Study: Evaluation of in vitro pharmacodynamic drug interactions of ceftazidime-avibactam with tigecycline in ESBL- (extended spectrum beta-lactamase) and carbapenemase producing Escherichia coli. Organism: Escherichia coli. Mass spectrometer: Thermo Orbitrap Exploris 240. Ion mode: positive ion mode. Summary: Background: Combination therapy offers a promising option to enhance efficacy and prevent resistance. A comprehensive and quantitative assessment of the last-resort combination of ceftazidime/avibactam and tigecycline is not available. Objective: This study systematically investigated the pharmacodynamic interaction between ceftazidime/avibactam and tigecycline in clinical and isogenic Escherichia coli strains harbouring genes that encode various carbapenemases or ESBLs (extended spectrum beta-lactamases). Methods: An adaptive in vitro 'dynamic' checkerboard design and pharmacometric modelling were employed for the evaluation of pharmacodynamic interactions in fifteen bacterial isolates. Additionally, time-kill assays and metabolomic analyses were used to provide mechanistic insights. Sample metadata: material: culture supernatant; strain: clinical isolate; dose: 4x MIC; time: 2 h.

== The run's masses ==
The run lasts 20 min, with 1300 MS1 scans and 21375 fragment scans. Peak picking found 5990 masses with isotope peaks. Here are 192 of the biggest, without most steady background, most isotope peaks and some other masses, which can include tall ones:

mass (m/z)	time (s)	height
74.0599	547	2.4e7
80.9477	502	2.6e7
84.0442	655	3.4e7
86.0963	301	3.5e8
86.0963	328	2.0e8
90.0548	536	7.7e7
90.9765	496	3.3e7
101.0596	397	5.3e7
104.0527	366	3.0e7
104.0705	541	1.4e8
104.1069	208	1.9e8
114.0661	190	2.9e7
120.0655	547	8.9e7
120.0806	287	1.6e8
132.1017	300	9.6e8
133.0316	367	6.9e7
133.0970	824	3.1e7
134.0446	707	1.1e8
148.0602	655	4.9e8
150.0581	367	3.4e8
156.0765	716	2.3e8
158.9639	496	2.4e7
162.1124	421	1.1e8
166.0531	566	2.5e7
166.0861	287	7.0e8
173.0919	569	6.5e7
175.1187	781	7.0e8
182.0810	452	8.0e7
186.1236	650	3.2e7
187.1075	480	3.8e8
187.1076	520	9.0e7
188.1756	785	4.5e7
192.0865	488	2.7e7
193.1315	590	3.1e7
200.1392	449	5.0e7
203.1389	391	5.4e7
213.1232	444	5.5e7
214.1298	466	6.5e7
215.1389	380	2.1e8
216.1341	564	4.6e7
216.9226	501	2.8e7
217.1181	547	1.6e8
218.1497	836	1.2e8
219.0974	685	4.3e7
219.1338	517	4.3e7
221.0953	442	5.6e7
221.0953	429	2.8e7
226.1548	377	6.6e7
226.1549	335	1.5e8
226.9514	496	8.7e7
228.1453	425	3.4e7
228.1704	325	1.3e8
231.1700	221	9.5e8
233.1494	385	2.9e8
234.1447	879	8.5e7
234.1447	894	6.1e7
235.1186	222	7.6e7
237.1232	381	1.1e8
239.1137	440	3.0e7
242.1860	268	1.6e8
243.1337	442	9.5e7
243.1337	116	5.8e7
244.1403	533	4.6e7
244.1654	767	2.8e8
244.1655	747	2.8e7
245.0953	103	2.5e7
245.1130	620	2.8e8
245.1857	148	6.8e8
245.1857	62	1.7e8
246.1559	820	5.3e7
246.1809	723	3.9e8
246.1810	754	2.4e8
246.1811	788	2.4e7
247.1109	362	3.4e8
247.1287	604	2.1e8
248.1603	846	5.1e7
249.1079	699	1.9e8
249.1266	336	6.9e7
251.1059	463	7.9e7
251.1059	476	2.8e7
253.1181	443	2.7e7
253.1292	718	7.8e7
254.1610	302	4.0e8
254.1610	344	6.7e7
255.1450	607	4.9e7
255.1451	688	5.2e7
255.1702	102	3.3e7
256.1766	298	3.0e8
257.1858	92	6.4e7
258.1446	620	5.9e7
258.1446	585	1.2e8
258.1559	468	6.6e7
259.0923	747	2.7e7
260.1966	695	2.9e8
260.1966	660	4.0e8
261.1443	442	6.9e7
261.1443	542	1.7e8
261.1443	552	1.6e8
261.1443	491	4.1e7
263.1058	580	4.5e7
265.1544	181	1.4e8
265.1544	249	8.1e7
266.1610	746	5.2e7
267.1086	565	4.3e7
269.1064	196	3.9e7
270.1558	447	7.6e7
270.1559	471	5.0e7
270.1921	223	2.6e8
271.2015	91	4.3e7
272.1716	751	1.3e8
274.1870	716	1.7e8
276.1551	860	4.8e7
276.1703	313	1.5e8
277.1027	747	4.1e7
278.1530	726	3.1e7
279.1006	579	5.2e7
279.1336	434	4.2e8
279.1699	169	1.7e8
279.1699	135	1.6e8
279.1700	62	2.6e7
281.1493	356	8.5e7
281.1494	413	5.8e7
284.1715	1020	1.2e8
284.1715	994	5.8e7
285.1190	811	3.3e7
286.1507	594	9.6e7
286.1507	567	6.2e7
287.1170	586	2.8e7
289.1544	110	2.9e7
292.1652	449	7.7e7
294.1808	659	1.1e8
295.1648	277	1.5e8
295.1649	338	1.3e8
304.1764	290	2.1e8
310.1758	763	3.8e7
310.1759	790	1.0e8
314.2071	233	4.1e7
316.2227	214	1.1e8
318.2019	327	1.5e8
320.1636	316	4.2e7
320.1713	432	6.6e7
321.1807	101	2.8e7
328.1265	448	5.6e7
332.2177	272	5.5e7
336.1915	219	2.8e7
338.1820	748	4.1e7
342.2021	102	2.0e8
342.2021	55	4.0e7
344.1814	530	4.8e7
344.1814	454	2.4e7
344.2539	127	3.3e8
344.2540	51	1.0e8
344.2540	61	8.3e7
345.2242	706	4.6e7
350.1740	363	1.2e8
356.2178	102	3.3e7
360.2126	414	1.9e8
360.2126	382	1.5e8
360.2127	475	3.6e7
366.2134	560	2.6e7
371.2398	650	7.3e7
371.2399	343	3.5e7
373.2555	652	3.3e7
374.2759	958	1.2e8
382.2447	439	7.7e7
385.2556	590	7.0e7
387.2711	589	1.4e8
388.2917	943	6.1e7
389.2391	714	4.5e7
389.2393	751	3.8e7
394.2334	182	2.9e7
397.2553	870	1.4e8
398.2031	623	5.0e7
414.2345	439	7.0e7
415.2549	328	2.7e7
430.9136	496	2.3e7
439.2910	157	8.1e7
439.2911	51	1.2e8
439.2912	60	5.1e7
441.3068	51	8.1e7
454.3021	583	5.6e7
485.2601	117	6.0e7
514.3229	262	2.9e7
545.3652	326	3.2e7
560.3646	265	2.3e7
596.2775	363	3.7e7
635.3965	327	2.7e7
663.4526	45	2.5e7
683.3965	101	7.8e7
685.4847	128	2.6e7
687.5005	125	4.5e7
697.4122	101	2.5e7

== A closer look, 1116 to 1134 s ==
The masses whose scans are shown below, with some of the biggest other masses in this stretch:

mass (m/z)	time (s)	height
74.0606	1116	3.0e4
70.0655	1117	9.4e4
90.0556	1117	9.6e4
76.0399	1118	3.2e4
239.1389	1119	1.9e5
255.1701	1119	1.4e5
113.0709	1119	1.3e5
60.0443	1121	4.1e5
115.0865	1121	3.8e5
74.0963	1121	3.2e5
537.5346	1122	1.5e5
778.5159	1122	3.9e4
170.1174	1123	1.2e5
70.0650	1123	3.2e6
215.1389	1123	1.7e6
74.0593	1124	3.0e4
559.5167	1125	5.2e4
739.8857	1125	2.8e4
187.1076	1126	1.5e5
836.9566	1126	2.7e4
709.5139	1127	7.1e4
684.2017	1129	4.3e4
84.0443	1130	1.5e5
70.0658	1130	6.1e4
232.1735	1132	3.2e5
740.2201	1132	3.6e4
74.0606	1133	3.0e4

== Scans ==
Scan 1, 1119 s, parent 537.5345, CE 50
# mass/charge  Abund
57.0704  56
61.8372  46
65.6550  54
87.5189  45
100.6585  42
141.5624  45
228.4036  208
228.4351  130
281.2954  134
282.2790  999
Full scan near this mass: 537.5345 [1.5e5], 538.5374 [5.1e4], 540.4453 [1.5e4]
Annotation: Tentatively N-[2-(hexadecanoylamino)ethyl]hexadecanamide, CCCCCCCCCCCCCCCC(=O)NCCNC(=O)CCCCCCCCCCCCCCC or a related isomer (C34H68N2O2, [M+H]+). Confidence 0.51.
Annotated peaks:
- m/z 282.2790 C18H36NO+
- m/z 281.2954 C18H37N2+
- m/z 57.0704 C4H9+
Structure candidates for C34H68N2O2 [M+H]+, most likely first:
- N-[2-(hexadecanoylamino)ethyl]hexadecanamide, CCCCCCCCCCCCCCCC(=O)NCCNC(=O)CCCCCCCCCCCCCCC 0.38
- 2-hexyl-N-[2-(2-hexyldecanoylamino)ethyl]decanamide, CCCCCCCCC(CCCCCC)C(=O)NCCNC(=O)C(CCCCCC)CCCCCCCC 0.03
- none of these 0.59

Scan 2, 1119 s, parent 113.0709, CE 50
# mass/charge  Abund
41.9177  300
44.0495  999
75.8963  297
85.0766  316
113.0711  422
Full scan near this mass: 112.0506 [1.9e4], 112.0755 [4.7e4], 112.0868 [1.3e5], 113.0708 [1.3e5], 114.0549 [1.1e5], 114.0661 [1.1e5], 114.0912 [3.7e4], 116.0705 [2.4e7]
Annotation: Likely formula C5H8N2O ([M+H]+, ion C5H9N2O+). Confidence 0.72.
Annotated peaks:
- m/z 113.0711 C5H9N2O+ precursor
- m/z 85.0766 C4H9N2+ (CO lost)
- m/z 44.0495 C2H6N+ (C3H3NO lost)
Structure candidates for C5H8N2O [M+H]+, most likely first:
- 1,2-dimethylimidazol-4-ol, Cc1nc(O)cn1C 0.37
- 2,4-dimethyl-1,4-dihydroimidazol-5-one, CC1=NC(C)C(=O)N1 0.06
- none of these 0.57

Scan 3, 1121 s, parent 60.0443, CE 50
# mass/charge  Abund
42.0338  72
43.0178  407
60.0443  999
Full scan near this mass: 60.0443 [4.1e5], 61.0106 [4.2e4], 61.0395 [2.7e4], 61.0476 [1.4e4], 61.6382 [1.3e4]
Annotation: Ion formula C2H6NO+; adduct and structure open. Confidence 1.00. Class: Carboximidic acids and derivatives. Possibly formed in the source.
Annotated peaks:
- m/z 60.0443 C2H6NO+ precursor
- m/z 43.0178 C2H3O+ (NH3 lost)
- m/z 42.0338 C2H4N+ (H2O lost)

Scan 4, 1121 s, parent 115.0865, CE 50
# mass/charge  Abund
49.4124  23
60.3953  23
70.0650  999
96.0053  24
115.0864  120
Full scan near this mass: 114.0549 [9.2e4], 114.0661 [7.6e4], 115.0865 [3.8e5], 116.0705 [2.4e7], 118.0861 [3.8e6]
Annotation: Ion formula C5H11N2O+; adduct and structure open. Confidence 0.98. Class: Carboxylic acids and derivatives. This scan alone may not settle the call.
Annotated peaks:
- m/z 115.0864 C5H11N2O+ precursor
- m/z 70.0650 C4H8N+ (CH3NO lost)

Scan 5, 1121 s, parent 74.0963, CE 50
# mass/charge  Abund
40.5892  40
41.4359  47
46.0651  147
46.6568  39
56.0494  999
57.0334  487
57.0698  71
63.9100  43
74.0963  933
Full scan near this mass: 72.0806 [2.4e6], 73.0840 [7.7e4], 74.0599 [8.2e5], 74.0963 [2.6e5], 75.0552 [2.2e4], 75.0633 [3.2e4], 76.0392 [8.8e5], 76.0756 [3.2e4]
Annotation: Likely formula C4H11N ([M+H]+, ion C4H12N+). The spectrum may be mixed.

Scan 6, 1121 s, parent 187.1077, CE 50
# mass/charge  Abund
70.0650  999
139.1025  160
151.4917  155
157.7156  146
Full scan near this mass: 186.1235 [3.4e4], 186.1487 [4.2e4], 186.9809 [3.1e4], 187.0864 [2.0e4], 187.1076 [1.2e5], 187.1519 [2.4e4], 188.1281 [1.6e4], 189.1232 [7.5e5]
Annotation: Likely formula C8H14N2O3 ([M+H]+, ion C8H15N2O3+). This scan alone may not settle the call. Confidence 0.78.
Annotated peaks:
- m/z 70.0650 C4H8N+
Structure candidates for C8H14N2O3 [M+H]+, most likely first:
- Alanyl-proline, CC(N)C(=O)N1CCCC1C(=O)O 0.31
- Methyl prolylglycinate, COC(=O)CNC(=O)C1CCCN1 0.04
- none of these 0.65

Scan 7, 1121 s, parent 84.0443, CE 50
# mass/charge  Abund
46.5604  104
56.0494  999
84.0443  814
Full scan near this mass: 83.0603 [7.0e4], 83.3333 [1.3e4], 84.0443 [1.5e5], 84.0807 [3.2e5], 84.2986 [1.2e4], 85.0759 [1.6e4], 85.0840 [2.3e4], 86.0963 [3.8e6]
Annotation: Likely formula C4H5NO ([M+H]+, ion C4H6NO+). This scan alone may not settle the call. Confidence 0.77. The spectrum may be mixed.
Annotated peaks:
- m/z 84.0443 C4H6NO+ precursor
- m/z 56.0494 C3H6N+ (CO lost)

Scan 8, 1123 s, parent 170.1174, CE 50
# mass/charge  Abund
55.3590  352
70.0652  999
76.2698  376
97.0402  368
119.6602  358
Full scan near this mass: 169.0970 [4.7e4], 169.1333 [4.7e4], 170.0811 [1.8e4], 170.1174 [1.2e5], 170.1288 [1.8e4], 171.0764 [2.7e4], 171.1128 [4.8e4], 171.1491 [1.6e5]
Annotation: Ion formula C9H16NO2+; adduct and structure open. This scan alone may not settle the call. Some main peaks are unassigned, so the spectrum may be mixed.

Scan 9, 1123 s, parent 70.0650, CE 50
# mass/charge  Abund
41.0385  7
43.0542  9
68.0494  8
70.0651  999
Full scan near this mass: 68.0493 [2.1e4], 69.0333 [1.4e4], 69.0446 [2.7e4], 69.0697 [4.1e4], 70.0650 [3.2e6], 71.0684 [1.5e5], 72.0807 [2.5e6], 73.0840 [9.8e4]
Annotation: Ion formula C4H8N+; adduct and structure open. Confidence 0.99.
Annotated peaks:
- m/z 70.0651 C4H8N+ precursor
- m/z 43.0542 C3H7+ (HCN lost)
- m/z 41.0385 C3H5+ (CH3N lost)

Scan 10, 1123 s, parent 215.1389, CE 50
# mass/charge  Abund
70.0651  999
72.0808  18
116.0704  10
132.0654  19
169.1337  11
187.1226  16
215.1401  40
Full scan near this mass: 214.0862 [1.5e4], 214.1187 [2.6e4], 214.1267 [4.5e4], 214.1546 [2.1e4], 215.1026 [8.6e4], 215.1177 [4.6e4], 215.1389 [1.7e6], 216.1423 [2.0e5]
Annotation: [M+H]+ of C10H18N2O3; probably H-Pro-Val-OH, CC(C)C(NC(=O)C1CCCN1)C(=O)O or a near isomer. Confidence 0.78. Class: Carboxylic acids and derivatives.
Annotated peaks:
- m/z 215.1401 C10H19N2O3+ precursor
- m/z 70.0651 C4H8N+

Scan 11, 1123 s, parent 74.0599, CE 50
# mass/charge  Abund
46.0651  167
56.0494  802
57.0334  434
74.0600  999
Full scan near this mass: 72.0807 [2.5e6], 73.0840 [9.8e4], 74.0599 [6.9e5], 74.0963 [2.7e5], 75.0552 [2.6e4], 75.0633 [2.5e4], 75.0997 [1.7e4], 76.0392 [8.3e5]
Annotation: Likely formula C3H7NO ([M+H]+, ion C3H8NO+). Confidence 0.89.
Annotated peaks:
- m/z 74.0600 C3H8NO+ precursor
- m/z 57.0334 C3H5O+ (NH3 lost)
- m/z 56.0494 C3H6N+ (H2O lost)
- m/z 46.0651 C2H8N+ (CO lost)
Structure candidates for C3H7NO [M+H]+, most likely first:
- Aminoacetone, CC(=O)CN 0.39
- Propanamide, CCC(N)=O 0.09
- 2-aminoprop-2-en-1-ol, C=C(N)CO 0.03
- none of these 0.49

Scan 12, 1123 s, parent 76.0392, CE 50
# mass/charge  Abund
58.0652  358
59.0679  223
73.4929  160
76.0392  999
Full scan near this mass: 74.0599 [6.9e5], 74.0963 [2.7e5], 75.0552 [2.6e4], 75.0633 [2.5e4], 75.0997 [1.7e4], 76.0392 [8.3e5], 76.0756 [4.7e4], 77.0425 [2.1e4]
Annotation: Best ion formula, uncertain: C2H6NO2+.

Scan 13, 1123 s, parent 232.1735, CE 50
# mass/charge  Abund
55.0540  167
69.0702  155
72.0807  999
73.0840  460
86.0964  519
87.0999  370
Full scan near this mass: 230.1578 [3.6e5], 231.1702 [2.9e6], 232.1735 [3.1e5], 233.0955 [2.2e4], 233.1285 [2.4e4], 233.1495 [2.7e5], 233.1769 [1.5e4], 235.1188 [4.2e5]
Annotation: Tentatively ValylIsoleucine, CCC(C)C(NC(=O)C(N)C(C)C)C(=O)O or a related isomer (C11H22N2O3, [M+H]+). The selected precursor is its M+1 isotope peak. Confidence 0.51.

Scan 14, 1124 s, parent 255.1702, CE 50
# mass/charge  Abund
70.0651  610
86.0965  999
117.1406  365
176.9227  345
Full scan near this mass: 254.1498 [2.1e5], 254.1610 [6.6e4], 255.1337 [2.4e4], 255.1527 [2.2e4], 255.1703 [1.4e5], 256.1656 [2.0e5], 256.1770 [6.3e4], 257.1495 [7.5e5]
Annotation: Best ion formula, uncertain: C13H23N2O3+. Confidence 0.70.
Annotated peaks:
- m/z 86.0965 C5H12N+
- m/z 70.0651 C4H8N+

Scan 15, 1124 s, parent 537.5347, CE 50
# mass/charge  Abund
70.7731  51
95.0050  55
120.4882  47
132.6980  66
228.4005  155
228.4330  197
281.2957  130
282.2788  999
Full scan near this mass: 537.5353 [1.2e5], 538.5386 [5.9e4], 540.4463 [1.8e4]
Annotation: Tentatively N-[2-(hexadecanoylamino)ethyl]hexadecanamide, CCCCCCCCCCCCCCCC(=O)NCCNC(=O)CCCCCCCCCCCCCCC or a related isomer (C34H68N2O2, [M+H]+). Confidence 0.56. Class: Fatty Acyls.
Annotated peaks:
- m/z 282.2788 C18H36NO+
- m/z 281.2957 C18H37N2+

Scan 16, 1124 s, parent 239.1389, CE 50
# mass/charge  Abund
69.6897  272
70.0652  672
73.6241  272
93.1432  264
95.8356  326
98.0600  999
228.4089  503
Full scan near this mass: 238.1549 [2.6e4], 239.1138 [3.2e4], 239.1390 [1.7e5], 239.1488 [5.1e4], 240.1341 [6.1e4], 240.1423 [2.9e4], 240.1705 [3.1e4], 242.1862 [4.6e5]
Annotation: Ion formula C12H19N2O3+; adduct and structure open. Confidence 0.99.
Annotated peaks:
- m/z 98.0600 C5H8NO+
- m/z 70.0652 C4H8N+

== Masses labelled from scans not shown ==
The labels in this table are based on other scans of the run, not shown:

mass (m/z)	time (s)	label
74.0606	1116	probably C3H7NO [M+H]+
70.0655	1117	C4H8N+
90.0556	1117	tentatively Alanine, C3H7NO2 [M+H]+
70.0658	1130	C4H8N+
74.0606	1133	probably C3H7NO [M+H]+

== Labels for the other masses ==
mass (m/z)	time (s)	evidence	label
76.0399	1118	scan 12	tentatively C2H6NO2+
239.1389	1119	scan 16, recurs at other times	C12H19N2O3+ (perhaps background, or a peak's tail)
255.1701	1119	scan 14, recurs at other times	tentatively C13H23N2O3+ (perhaps background, or a peak's tail)
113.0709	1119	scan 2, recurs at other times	probably C5H8N2O [M+H]+ (perhaps background, or a peak's tail)
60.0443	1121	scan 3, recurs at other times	C2H6NO+ (perhaps background, or a peak's tail)
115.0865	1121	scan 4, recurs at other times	probably C5H11N2O+ (perhaps background, or a peak's tail)
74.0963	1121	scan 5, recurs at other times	probably C4H11N [M+H]+ (the spectrum may be mixed) (perhaps background, or a peak's tail)
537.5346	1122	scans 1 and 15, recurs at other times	tentatively N-[2-(hexadecanoylamino)ethyl]hexadecanamide or an isomer, C34H68N2O2 [M+H]+, usually a lab contaminant (perhaps background, or a peak's tail)
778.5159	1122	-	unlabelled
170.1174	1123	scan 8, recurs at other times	probably C9H16NO2+ (the spectrum may be mixed) (perhaps background, or a peak's tail)
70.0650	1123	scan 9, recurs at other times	C4H8N+ (perhaps background, or a peak's tail)
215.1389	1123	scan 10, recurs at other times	likely H-Pro-Val-OH or an isomer, C10H18N2O3 [M+H]+ (perhaps background, or a peak's tail)
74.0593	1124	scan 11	probably C3H7NO [M+H]+
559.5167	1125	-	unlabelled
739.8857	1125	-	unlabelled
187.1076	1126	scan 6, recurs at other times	probably C8H14N2O3 [M+H]+ (perhaps background, or a peak's tail)
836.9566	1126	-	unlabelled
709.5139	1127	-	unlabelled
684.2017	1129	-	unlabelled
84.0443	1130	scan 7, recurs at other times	probably C4H5NO [M+H]+ (the spectrum may be mixed) (perhaps background, or a peak's tail)
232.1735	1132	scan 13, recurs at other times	perhaps an isotope peak of C11H23N2O3+ (perhaps background, or a peak's tail)
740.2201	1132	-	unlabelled